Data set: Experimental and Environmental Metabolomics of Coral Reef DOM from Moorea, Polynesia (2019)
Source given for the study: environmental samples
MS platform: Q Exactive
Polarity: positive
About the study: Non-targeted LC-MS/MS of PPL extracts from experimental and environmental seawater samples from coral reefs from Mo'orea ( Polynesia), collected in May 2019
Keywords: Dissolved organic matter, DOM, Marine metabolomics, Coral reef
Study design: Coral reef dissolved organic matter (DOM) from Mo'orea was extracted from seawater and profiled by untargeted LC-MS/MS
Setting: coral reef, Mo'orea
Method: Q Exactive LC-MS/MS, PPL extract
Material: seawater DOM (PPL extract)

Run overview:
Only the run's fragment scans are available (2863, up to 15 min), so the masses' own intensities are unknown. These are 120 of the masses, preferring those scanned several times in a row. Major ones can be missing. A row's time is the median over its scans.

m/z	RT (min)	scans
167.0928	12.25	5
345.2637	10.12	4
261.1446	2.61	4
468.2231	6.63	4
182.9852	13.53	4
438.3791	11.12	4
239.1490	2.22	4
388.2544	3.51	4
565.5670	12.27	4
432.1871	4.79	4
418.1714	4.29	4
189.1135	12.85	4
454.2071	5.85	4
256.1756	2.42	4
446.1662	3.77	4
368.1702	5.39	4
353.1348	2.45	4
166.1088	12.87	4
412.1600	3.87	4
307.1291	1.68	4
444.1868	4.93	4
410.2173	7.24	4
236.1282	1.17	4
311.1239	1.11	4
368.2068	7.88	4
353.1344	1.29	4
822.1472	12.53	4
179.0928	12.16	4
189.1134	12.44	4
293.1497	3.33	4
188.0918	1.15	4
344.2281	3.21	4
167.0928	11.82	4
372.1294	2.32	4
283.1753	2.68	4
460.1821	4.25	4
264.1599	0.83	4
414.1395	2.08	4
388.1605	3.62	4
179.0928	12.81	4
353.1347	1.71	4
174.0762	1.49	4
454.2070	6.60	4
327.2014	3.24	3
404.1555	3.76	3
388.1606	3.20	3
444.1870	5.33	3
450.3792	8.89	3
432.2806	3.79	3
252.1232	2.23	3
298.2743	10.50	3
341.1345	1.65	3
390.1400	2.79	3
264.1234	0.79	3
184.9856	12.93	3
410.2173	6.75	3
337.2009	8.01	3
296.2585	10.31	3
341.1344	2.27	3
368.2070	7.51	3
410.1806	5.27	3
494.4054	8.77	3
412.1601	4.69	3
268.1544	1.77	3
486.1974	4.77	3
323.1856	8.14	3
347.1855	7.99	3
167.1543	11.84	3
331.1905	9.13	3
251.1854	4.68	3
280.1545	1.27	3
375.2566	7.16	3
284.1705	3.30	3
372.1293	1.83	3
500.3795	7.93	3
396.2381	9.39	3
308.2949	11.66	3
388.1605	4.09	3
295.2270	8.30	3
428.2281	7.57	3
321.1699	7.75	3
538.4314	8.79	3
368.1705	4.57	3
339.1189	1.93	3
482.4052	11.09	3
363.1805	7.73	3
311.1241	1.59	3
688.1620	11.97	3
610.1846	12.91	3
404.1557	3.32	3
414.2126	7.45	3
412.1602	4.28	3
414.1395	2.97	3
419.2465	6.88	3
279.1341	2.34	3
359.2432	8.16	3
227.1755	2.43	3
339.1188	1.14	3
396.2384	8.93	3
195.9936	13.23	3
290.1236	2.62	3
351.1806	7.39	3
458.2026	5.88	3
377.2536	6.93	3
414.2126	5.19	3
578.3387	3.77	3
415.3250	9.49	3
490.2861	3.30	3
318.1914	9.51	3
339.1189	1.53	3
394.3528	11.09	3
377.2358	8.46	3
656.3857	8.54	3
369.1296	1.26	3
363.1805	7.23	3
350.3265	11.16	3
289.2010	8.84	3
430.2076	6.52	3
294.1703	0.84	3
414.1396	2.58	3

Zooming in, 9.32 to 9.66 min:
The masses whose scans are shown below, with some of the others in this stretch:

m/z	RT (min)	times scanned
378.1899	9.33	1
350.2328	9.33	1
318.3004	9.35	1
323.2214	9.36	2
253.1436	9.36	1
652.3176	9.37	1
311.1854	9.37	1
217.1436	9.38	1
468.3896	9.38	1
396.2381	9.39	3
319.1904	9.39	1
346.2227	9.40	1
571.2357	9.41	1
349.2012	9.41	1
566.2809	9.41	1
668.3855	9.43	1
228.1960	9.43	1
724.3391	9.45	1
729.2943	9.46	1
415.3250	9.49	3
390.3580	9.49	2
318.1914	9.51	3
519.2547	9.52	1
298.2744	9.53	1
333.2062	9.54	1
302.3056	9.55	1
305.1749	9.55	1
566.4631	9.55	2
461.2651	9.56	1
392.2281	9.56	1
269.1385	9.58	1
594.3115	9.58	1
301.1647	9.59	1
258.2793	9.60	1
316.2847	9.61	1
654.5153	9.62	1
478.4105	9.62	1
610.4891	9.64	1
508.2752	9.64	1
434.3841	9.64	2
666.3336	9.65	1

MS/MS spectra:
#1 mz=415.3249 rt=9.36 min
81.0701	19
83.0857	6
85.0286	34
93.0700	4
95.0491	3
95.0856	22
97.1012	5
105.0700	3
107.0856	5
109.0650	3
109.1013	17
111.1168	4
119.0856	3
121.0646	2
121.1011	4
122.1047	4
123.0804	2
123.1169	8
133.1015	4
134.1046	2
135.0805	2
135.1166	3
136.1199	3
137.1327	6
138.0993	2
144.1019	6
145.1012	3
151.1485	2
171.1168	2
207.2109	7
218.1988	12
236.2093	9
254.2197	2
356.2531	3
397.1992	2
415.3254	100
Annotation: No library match. No confident formula. Small ions: 171.1168 C13H15+, 151.1485 C11H19+, 145.1012 C11H13+, 144.1019 C7H14NO2+, 137.1327 C10H17+, 135.1166 C10H15+, 135.0805 C9H11O+, 133.1015 C10H13+, 123.1169 C9H15+, 123.0804 C8H11O+, 121.1011 C9H13+, 121.0646 C8H9O+, 119.0856 C9H11+, 111.1168 C8H15+, 109.1013 C8H13+, 109.0650 C7H9O+, 107.0856 C8H11+, 105.0700 C8H9+, 97.1012 C7H13+, 95.0856 C7H11+, 95.0491 C6H7O+, 93.0700 C7H9+, 85.0286 C4H5O2+, 83.0857 C6H11+, 81.0701 C6H9+.

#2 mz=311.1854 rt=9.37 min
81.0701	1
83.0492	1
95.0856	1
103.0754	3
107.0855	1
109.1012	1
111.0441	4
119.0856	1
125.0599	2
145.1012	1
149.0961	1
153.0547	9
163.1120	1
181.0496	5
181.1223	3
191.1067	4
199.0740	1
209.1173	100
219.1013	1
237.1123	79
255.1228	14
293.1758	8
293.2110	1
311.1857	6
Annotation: C17H27O5+; most likely C17H26O5 as [M+H]+. No structure assigned. Confidence 0.83.
Peak assignments: m/z 311.1857 C17H27O5+ (precursor); m/z 293.1758 C17H25O4+ (H2O lost); m/z 255.1228 C13H19O5+ (C4H8 lost); m/z 237.1123 C13H17O4+ (C4H10O lost); m/z 209.1173 C12H17O3+ (C5H10O2 lost); m/z 191.1067 C12H15O2+ (C5H12O3 lost); m/z 181.0496 C9H9O4+ (C8H18O lost); m/z 153.0547 C8H9O3+ (C9H18O2 lost); m/z 111.0441 C6H7O2+

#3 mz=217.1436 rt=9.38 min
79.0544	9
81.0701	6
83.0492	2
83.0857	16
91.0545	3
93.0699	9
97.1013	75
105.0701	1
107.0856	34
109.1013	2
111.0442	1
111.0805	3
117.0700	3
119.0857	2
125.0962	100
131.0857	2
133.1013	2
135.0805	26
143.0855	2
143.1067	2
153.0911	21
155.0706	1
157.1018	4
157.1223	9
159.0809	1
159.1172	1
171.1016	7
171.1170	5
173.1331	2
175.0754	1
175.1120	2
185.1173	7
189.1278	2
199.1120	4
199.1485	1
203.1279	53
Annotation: [M+H]+ of C11H20O4, probably Dimethyl azelate, COC(=O)CCCCCCCC(=O)OC. Confidence 0.71. Likely class: Fatty Acyls.
Ranked candidates for C11H20O4 [M+H]+: Dimethyl azelate, COC(=O)CCCCCCCC(=O)OC (0.71); 10-Methoxy-10-oxodecanoic acid, COC(=O)CCCCCCCCC(=O)O (0.04); other (0.25)
Peak assignments: m/z 203.1279 C10H19O4+ (CH2 lost); m/z 185.1173 C10H17O3+ (CH4O lost); m/z 171.1016 C9H15O3+ (C2H6O lost); m/z 157.1223 C9H17O2+ from *CCCCCCCC(=O)OC; m/z 153.0911 C9H13O2+; m/z 135.0805 C9H11O+; m/z 125.0962 C8H13O+ (C3H8O3 lost); m/z 107.0856 C8H11+; m/z 97.1013 C7H13+ (C4H8O4 lost); m/z 93.0699 C7H9+; m/z 83.0857 C6H11+ (C5H10O4 lost); m/z 81.0701 C6H9+ (C5H12O4 lost); m/z 79.0544 C6H7+

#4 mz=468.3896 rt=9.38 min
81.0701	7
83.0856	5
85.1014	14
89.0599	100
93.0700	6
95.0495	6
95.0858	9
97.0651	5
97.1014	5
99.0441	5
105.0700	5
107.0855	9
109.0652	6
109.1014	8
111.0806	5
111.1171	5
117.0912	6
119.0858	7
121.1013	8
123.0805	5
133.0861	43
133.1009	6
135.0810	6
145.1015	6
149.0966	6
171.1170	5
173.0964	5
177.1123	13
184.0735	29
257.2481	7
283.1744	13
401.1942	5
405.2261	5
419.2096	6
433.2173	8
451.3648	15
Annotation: C24H54NO7+; most likely C24H50O7 as [M+NH4]+. No structure assigned. Confidence 0.78. Likely class: Organooxygen compounds. A better scan would help confirm this.
Ranked candidates for C24H50O7 [M+NH4]+: Hexaethylene glycol monododecyl ether, CCCCCCCCCCCCOCCOCCOCCOCCOCCOCCO (0.30); CCCCCCCCCCC(C)OCCOCCOCCOCCOCCOCCO (in silico) (0.04); other (0.66)
Peak assignments: m/z 283.1744 C12H27O7+ (C12H27N lost); m/z 257.2481 C16H33O2+; m/z 173.0964 C12H13O+; m/z 171.1170 C13H15+; m/z 149.0966 C10H13O+; m/z 145.1015 C11H13+; m/z 135.0810 C9H11O+; m/z 133.1009 C10H13+; m/z 123.0805 C8H11O+; m/z 121.1013 C9H13+; m/z 119.0858 C9H11+; m/z 117.0912 C6H13O2+; m/z 111.1171 C8H15+; m/z 111.0806 C7H11O+; m/z 109.1014 C8H13+; m/z 109.0652 C7H9O+; m/z 107.0855 C8H11+; m/z 105.0700 C8H9+; m/z 99.0441 C5H7O2+; m/z 97.1014 C7H13+; m/z 97.0651 C6H9O+; m/z 95.0858 C7H11+; m/z 95.0495 C6H7O+; m/z 93.0700 C7H9+; m/z 85.1014 C6H13+; m/z 83.0856 C6H11+; m/z 81.0701 C6H9+

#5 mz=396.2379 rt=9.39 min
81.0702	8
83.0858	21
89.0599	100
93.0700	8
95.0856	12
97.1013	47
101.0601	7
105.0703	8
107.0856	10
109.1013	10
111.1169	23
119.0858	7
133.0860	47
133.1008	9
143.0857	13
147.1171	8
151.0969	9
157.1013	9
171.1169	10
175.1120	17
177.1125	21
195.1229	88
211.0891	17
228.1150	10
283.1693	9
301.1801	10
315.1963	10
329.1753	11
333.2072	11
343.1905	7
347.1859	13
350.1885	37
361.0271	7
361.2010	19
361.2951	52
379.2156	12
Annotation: Tentative composition C21H34NO6+. Confidence 0.81.
Peak assignments: m/z 361.2010 C21H29O5+ (H2O + NH3 lost); m/z 347.1859 C20H27O5+; m/z 343.1905 C21H27O4+ (2 H2O + NH3 lost); m/z 333.2072 C20H29O4+ (CH5NO2 lost); m/z 329.1753 C20H25O4+; m/z 315.1963 C20H27O3+; m/z 301.1801 C19H25O3+; m/z 283.1693 C19H23O2+; m/z 195.1229 C8H19O5+; m/z 175.1120 C12H15O+; m/z 171.1169 C13H15+; m/z 157.1013 C12H13+; m/z 151.0969 C6H15O4+; m/z 147.1171 C11H15+; m/z 143.0857 C11H11+; m/z 133.1008 C10H13+; m/z 119.0858 C9H11+; m/z 111.1169 C8H15+; m/z 109.1013 C8H13+; m/z 107.0856 C8H11+; m/z 105.0703 C8H9+; m/z 101.0601 C5H9O2+; m/z 97.1013 C7H13+; m/z 95.0856 C7H11+; m/z 93.0700 C7H9+; m/z 83.0858 C6H11+; m/z 81.0702 C6H9+

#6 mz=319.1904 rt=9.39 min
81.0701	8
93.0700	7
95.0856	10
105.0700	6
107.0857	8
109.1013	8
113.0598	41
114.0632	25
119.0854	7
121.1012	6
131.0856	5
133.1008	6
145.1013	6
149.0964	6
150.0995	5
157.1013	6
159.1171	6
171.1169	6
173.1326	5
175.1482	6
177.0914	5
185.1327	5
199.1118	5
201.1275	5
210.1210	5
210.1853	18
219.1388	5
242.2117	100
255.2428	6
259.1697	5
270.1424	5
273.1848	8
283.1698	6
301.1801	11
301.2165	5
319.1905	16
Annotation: Tentative composition C19H27O4+. Much of the strong signal is not assigned to this ion.

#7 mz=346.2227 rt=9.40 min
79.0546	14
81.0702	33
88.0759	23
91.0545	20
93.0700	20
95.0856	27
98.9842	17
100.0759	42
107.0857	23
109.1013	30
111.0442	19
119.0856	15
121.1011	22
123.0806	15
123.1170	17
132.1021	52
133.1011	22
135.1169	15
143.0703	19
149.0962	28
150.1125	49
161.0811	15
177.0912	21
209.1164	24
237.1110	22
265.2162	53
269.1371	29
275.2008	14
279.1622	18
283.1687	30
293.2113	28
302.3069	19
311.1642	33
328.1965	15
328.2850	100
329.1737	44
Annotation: Composition C17H32NO6+; not identified further. A better scan would help confirm this. Confidence 0.95.
Peak assignments: m/z 177.0912 C11H13O2+; m/z 161.0811 C7H13O4+ (C10H19NO2 lost); m/z 150.1125 C6H16NO3+ (C11H16O3 lost); m/z 149.0962 C10H13O+; m/z 143.0703 C7H11O3+; m/z 135.1169 C10H15+; m/z 133.1011 C10H13+; m/z 123.1170 C9H15+; m/z 123.0806 C8H11O+; m/z 121.1011 C9H13+; m/z 119.0856 C9H11+; m/z 111.0442 C6H7O2+; m/z 109.1013 C8H13+; m/z 107.0857 C8H11+; m/z 95.0856 C7H11+; m/z 93.0700 C7H9+; m/z 91.0545 C7H7+; m/z 81.0702 C6H9+; m/z 79.0546 C6H7+

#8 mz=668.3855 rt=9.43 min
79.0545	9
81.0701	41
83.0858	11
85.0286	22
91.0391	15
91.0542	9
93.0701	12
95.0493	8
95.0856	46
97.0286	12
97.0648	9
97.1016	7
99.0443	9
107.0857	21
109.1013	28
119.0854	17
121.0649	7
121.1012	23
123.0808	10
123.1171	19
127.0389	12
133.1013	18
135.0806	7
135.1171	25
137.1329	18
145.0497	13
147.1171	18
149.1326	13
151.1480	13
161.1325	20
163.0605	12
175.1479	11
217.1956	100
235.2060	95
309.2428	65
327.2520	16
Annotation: Tentative composition C31H58NO14+.
Peak assignments: m/z 309.2428 C19H33O3+; m/z 235.2060 C16H27O+; m/z 217.1956 C16H25+; m/z 175.1479 C13H19+; m/z 163.0605 C6H11O5+; m/z 161.1325 C12H17+; m/z 151.1480 C11H19+; m/z 149.1326 C11H17+; m/z 147.1171 C11H15+; m/z 145.0497 C6H9O4+; m/z 137.1329 C10H17+; m/z 135.1171 C10H15+; m/z 135.0806 C9H11O+; m/z 133.1013 C10H13+; m/z 127.0389 C6H7O3+; m/z 123.1171 C9H15+; m/z 123.0808 C8H11O+; m/z 121.1012 C9H13+; m/z 121.0649 C8H9O+; m/z 119.0854 C9H11+; m/z 109.1013 C8H13+; m/z 107.0857 C8H11+; m/z 99.0443 C5H7O2+; m/z 97.1016 C7H13+; m/z 97.0648 C6H9O+; m/z 97.0286 C5H5O2+; m/z 95.0856 C7H11+; m/z 95.0493 C6H7O+; m/z 93.0701 C7H9+; m/z 91.0542 C7H7+; m/z 91.0391 C3H7O3+; m/z 85.0286 C4H5O2+; m/z 83.0858 C6H11+; m/z 81.0701 C6H9+; m/z 79.0545 C6H7+

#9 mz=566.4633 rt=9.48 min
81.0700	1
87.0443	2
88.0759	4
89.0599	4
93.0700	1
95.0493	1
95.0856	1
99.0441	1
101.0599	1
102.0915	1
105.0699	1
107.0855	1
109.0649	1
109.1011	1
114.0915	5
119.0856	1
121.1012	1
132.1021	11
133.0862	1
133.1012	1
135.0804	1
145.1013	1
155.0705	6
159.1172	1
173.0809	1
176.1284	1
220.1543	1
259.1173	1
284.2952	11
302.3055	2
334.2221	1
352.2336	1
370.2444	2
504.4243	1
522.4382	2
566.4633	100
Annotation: Tentative composition C30H64NO8+. This ion alone may not settle the call. Confidence 0.55.
Peak assignments: m/z 566.4633 C30H64NO8+ (precursor); m/z 522.4382 C28H60NO7+ (C2H4O lost); m/z 370.2444 C16H36NO8+ (C14H28 lost); m/z 352.2336 C16H34NO7+; m/z 302.3055 C18H40NO2+; m/z 284.2952 C18H38NO+; m/z 259.1173 C12H19O6+; m/z 220.1543 C10H22NO4+; m/z 176.1284 C8H18NO3+; m/z 173.0809 C8H13O4+; m/z 159.1172 C12H15+; m/z 155.0705 C8H11O3+; m/z 145.1013 C11H13+; m/z 135.0804 C9H11O+; m/z 133.1012 C10H13+; m/z 132.1021 C6H14NO2+; m/z 121.1012 C9H13+; m/z 119.0856 C9H11+; m/z 114.0915 C6H12NO+; m/z 109.1011 C8H13+; m/z 109.0649 C7H9O+; m/z 107.0855 C8H11+; m/z 105.0699 C8H9+; m/z 102.0915 C5H12NO+; m/z 101.0599 C5H9O2+; m/z 99.0441 C5H7O2+; m/z 95.0856 C7H11+; m/z 95.0493 C6H7O+; m/z 93.0700 C7H9+; m/z 88.0759 C4H10NO+; m/z 87.0443 C4H7O2+; m/z 81.0700 C6H9+

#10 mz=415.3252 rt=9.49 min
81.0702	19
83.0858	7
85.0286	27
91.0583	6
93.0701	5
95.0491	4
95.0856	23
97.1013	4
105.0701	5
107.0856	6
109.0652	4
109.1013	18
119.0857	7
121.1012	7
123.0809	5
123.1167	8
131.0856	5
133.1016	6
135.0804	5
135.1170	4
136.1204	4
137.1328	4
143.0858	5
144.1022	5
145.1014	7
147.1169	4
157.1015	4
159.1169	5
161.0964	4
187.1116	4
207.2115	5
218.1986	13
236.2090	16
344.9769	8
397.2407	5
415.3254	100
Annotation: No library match. No confident formula. Small ions: 159.1169 C12H15+, 157.1015 C12H13+, 147.1169 C11H15+, 145.1014 C11H13+, 144.1022 C7H14NO2+, 143.0858 C11H11+, 137.1328 C10H17+, 135.1170 C10H15+, 135.0804 C9H11O+, 133.1016 C10H13+, 131.0856 C10H11+, 123.1167 C9H15+, 123.0809 C8H11O+, 121.1012 C9H13+, 119.0857 C9H11+, 109.1013 C8H13+, 109.0652 C7H9O+, 107.0856 C8H11+, 105.0701 C8H9+, 97.1013 C7H13+, 95.0856 C7H11+, 95.0491 C6H7O+, 93.0701 C7H9+, 85.0286 C4H5O2+, 83.0858 C6H11+, 81.0702 C6H9+.

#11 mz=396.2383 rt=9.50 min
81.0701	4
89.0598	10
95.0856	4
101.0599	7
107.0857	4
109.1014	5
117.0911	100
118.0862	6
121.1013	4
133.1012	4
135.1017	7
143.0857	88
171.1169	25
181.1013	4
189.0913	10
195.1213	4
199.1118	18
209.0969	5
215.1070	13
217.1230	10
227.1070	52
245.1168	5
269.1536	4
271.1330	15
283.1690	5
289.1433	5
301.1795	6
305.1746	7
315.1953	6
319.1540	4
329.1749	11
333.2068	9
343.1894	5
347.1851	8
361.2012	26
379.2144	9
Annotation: C21H34NO6+; most likely C21H30O6 as [M+NH4]+. No structure assigned. Confidence 0.90.
Peak assignments: m/z 361.2012 C21H29O5+ (H2O + NH3 lost); m/z 347.1851 C20H27O5+; m/z 333.2068 C20H29O4+ (CH5NO2 lost); m/z 329.1749 C20H25O4+; m/z 319.1540 C18H23O5+; m/z 315.1953 C20H27O3+; m/z 305.1746 C18H25O4+ (C3H9NO2 lost); m/z 301.1795 C19H25O3+; m/z 283.1690 C19H23O2+; m/z 217.1230 C14H17O2+ (C7H17NO4 lost); m/z 215.1070 C14H15O2+; m/z 209.0969 C15H13O+; m/z 199.1118 C14H15O+; m/z 189.0913 C12H13O2+; m/z 171.1169 C13H15+; m/z 143.0857 C11H11+; m/z 135.1017 C6H15O3+; m/z 121.1013 C9H13+; m/z 117.0911 C6H13O2+; m/z 109.1014 C8H13+; m/z 107.0857 C8H11+; m/z 101.0599 C5H9O2+; m/z 95.0856 C7H11+; m/z 81.0701 C6H9+

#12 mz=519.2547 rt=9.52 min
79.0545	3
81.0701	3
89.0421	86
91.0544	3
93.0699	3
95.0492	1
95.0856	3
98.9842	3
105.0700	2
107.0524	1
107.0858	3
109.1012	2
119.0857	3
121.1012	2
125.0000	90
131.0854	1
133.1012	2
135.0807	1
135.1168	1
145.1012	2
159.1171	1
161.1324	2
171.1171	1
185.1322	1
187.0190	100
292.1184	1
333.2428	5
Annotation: Tentative composition C25H44O7PS+. Confidence 0.58.
Peak assignments: m/z 333.2428 C21H33O3+ (C4H11O4PS lost); m/z 187.0190 C4H12O4PS+; m/z 125.0000 C2H6O4P+; m/z 89.0421 C4H9S+

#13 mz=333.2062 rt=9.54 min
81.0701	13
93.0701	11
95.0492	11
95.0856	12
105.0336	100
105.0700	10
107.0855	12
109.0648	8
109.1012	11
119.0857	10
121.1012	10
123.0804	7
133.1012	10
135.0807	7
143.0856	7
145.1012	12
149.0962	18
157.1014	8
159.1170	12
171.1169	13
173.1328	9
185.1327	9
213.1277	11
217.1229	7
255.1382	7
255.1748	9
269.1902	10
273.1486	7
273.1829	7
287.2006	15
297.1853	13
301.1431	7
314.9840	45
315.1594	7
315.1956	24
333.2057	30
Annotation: C20H29O4+; most likely C20H28O4 as [M+H]+. No structure assigned. Confidence 0.84.
Peak assignments: m/z 333.2057 C20H29O4+ (precursor); m/z 315.1956 C20H27O3+ (H2O lost); m/z 297.1853 C20H25O2+ (2 H2O lost); m/z 287.2006 C19H27O2+ (CH2O2 lost); m/z 273.1486 C17H21O3+ (C3H8O lost); m/z 269.1902 C19H25O+ (CH2O2 + H2O lost); m/z 255.1748 C18H23O+ (C2H6O3 lost); m/z 255.1382 C17H19O2+; m/z 217.1229 C14H17O2+ (C6H12O2 lost); m/z 213.1277 C15H17O+ (C5H12O3 lost); m/z 185.1327 C14H17+ (C6H12O4 lost); m/z 173.1328 C13H17+ (C7H12O4 lost); m/z 171.1169 C13H15+ (C7H14O4 lost); m/z 159.1170 C12H15+ (C8H14O4 lost); m/z 157.1014 C12H13+ (C8H16O4 lost); m/z 149.0962 C10H13O+ (C10H16O3 lost); m/z 145.1012 C11H13+ (C9H16O4 lost); m/z 143.0856 C11H11+ (C9H18O4 lost); m/z 135.0807 C9H11O+ (C11H18O3 lost); m/z 133.1012 C10H13+; m/z 123.0804 C8H11O+; m/z 121.1012 C9H13+; m/z 119.0857 C9H11+; m/z 109.1012 C8H13+; m/z 109.0648 C7H9O+; m/z 107.0855 C8H11+; m/z 105.0700 C8H9+; m/z 105.0336 C7H5O+; m/z 95.0856 C7H11+; m/z 95.0492 C6H7O+; m/z 93.0701 C7H9+; m/z 81.0701 C6H9+

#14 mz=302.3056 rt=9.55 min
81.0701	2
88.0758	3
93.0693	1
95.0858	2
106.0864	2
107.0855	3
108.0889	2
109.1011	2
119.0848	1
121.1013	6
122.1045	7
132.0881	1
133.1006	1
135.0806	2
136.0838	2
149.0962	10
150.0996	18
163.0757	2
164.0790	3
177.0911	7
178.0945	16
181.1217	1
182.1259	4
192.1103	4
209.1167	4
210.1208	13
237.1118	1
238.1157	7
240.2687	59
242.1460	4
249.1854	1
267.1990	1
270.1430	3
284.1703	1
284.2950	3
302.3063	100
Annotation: Composition C18H40NO2+; not identified further.

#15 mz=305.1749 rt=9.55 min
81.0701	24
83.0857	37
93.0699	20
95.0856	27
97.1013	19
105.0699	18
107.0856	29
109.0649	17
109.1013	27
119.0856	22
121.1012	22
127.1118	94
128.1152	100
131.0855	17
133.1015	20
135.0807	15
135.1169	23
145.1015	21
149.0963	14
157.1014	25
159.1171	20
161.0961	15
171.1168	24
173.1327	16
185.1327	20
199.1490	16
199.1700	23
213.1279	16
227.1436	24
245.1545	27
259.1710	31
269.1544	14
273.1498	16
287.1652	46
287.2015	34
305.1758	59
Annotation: C18H25O4+; most likely C18H24O4 as [M+H]+. No structure assigned. Confidence 0.80.
Ranked candidates for C18H24O4 [M+H]+: C=C1CCC(C2CC(=O)OC2=O)C(=O)CCC2C1CC2(C)C (0.16); other (0.84)
Peak assignments: m/z 305.1758 C18H25O4+ (precursor); m/z 287.1652 C18H23O3+ (H2O lost); m/z 269.1544 C18H21O2+ (2 H2O lost); m/z 245.1545 C16H21O2+ (C2H4O2 lost); m/z 227.1436 C16H19O+ (C2H6O3 lost); m/z 213.1279 C15H17O+ (C3H8O3 lost); m/z 199.1490 C15H19+ (C3H6O4 lost); m/z 185.1327 C14H17+ (C4H8O4 lost); m/z 173.1327 C13H17+ (C5H8O4 lost); m/z 171.1168 C13H15+ (C5H10O4 lost); m/z 161.0961 C11H13O+ (C7H12O3 lost); m/z 159.1171 C12H15+ (C6H10O4 lost); m/z 157.1014 C12H13+ (C6H12O4 lost); m/z 149.0963 C10H13O+ (C8H12O3 lost); m/z 145.1015 C11H13+ (C7H12O4 lost); m/z 135.1169 C10H15+ (C8H10O4 lost); m/z 135.0807 C9H11O+ (C9H14O3 lost); m/z 133.1015 C10H13+ (C8H12O4 lost); m/z 131.0855 C10H11+ (C8H14O4 lost); m/z 127.1118 C8H15O+ (C10H10O3 lost); m/z 121.1012 C9H13+ (C9H12O4 lost); m/z 119.0856 C9H11+ (C9H14O4 lost); m/z 109.1013 C8H13+ (C10H12O4 lost); m/z 109.0649 C7H9O+ (C11H16O3 lost); m/z 107.0856 C8H11+ (C10H14O4 lost); m/z 105.0699 C8H9+; m/z 97.1013 C7H13+; m/z 95.0856 C7H11+; m/z 93.0699 C7H9+; m/z 83.0857 C6H11+; m/z 81.0701 C6H9+

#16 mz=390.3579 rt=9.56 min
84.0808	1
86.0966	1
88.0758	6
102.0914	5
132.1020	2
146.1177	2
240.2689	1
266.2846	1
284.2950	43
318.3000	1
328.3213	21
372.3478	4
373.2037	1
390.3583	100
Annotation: [M+H]+ of C22H47NO4; a weak lead is CCCCCCCCCCCCCCN(CCOCCO)CCOCCO or something close to it. Confidence 0.52.
Peak assignments: m/z 390.3583 C22H48NO4+ (precursor); m/z 372.3478 C22H46NO3+ (H2O lost); m/z 328.3213 C20H42NO2+ (C2H6O2 lost); m/z 284.2950 C18H38NO+ (C4H10O3 lost); m/z 146.1177 C7H16NO2+; m/z 132.1020 C6H14NO2+; m/z 102.0914 C5H12NO+; m/z 88.0758 C4H10NO+

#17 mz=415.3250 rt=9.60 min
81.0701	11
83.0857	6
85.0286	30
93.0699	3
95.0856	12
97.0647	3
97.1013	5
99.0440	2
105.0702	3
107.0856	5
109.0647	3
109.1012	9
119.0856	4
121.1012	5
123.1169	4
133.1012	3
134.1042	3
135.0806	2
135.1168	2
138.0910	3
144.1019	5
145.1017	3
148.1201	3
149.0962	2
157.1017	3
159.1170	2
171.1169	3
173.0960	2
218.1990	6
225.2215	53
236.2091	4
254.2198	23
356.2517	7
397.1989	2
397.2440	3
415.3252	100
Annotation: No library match. No confident formula. Neutral losses: C3H9N to 356.2517. Small ions: 171.1169 C13H15+, 157.1017 C12H13+, 145.1017 C11H13+, 144.1019 C7H14NO2+, 138.0910 C8H12NO+, 133.1012 C10H13+, 123.1169 C9H15+, 121.1012 C9H13+, 119.0856 C9H11+, 109.1012 C8H13+, 109.0647 C7H9O+, 107.0856 C8H11+, 105.0702 C8H9+, 97.1013 C7H13+, 95.0856 C7H11+, 93.0699 C7H9+, 85.0286 C4H5O2+, 83.0857 C6H11+, 81.0701 C6H9+.

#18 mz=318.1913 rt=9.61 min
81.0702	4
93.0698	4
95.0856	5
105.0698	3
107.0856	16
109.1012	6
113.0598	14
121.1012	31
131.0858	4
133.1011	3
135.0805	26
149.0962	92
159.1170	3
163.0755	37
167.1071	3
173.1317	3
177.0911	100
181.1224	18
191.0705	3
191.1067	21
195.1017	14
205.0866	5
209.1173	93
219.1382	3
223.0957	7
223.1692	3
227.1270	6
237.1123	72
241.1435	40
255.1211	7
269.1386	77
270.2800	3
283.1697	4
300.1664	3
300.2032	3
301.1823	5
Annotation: C15H28NO6+; most likely C15H24O6 as [M+NH4]+. No structure assigned. Confidence 0.99.
Peak assignments: m/z 269.1386 C14H21O5+; m/z 241.1435 C13H21O4+ (C2H7NO2 lost); m/z 237.1123 C13H17O4+; m/z 223.0957 C12H15O4+; m/z 209.1173 C12H17O3+; m/z 205.0866 C12H13O3+; m/z 191.1067 C12H15O2+; m/z 181.1224 C11H17O2+ (C4H11NO4 lost); m/z 163.0755 C10H11O2+; m/z 149.0962 C10H13O+; m/z 135.0805 C9H11O+; m/z 121.1012 C9H13+ (C6H15NO6 lost); m/z 113.0598 C6H9O2+; m/z 109.1012 C8H13+; m/z 107.0856 C8H11+; m/z 95.0856 C7H11+; m/z 93.0698 C7H9+; m/z 81.0702 C6H9+

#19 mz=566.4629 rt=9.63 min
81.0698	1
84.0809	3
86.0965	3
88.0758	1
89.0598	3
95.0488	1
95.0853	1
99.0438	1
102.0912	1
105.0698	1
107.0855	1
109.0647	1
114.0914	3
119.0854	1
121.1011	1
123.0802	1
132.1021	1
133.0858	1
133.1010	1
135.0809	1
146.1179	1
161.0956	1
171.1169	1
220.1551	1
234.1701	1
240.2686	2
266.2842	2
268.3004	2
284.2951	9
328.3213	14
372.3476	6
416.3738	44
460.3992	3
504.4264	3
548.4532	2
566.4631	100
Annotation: Tentative composition C30H64NO8+. Confidence 0.61.
Ranked candidates for C30H63NO8 [M+H]+: CCCCCCCCCCCCCCN(CCOCCOCCOCCO)CCOCCOCCOCCO (in silico) (0.22); other (0.78)
Peak assignments: m/z 566.4631 C30H64NO8+ (precursor); m/z 548.4532 C30H62NO7+ (H2O lost); m/z 504.4264 C28H58NO6+ (C2H6O2 lost); m/z 460.3992 C26H54NO5+ (C4H10O3 lost); m/z 416.3738 C24H50NO4+ (C6H14O4 lost); m/z 372.3476 C22H46NO3+ (C8H18O5 lost); m/z 328.3213 C20H42NO2+; m/z 284.2951 C18H38NO+; m/z 268.3004 C18H38N+; m/z 266.2842 C18H36N+; m/z 240.2686 C16H34N+; m/z 114.0914 C6H12NO+; m/z 86.0965 C5H12N+; m/z 84.0809 C5H10N+

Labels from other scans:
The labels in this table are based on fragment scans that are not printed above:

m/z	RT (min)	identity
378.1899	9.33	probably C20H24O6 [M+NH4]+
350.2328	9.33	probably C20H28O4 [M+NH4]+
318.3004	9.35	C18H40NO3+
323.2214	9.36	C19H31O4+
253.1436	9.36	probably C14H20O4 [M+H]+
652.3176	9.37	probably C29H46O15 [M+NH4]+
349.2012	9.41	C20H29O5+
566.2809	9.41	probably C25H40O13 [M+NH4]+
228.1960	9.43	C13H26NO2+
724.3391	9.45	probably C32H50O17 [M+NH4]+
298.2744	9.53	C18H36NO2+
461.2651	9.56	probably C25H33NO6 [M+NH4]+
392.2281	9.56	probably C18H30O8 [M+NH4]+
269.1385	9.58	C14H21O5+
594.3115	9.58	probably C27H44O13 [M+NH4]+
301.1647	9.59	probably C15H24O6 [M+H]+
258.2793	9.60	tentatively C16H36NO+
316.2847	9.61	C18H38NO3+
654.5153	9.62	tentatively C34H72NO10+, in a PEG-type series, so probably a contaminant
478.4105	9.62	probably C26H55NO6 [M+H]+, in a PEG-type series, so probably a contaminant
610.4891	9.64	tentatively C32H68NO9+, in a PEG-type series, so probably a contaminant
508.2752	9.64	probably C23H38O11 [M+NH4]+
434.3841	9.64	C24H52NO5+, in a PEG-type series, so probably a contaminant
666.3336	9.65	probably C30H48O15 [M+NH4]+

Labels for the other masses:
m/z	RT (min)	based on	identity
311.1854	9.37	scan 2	probably C17H26O5 [M+H]+
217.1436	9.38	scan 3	likely Dimethyl azelate, C11H20O4 [M+H]+
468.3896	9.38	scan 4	probably C24H50O7 [M+NH4]+
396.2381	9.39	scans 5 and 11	probably C21H30O6 [M+NH4]+
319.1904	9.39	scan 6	tentatively C19H27O4+ (the spectrum may be mixed)
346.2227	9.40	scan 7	probably C17H32NO6+
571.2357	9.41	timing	probably [M+Na]+ of the molecule that gives 566.2809 (C25H40O13)
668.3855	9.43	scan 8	tentatively C31H58NO14+
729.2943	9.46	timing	probably [M+Na]+ of the molecule that gives 724.3391 (C32H50O17)
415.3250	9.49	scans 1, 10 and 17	no label
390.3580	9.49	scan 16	tentatively CCCCCCCCCCCCCCN(CCOCCO)CCOCCO or an isomer, C22H47NO4 [M+H]+, usually a lab contaminant
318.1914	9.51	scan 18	probably C15H24O6 [M+NH4]+
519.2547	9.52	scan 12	tentatively C25H44O7PS+
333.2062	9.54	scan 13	probably C20H28O4 [M+H]+
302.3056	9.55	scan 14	probably C18H40NO2+
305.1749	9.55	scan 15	probably C18H24O4 [M+H]+
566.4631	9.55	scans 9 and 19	tentatively C30H64NO8+, in a PEG-type series, so probably a contaminant

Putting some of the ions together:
- At 9.41 min, 2 masses probably come from one molecule, C25H40O13: 566.2809 [M+NH4]+ and 571.2357 [M+Na]+.
- At 9.45 min, 2 masses probably come from one molecule, C32H50O17: 724.3391 [M+NH4]+ and 729.2943 [M+Na]+.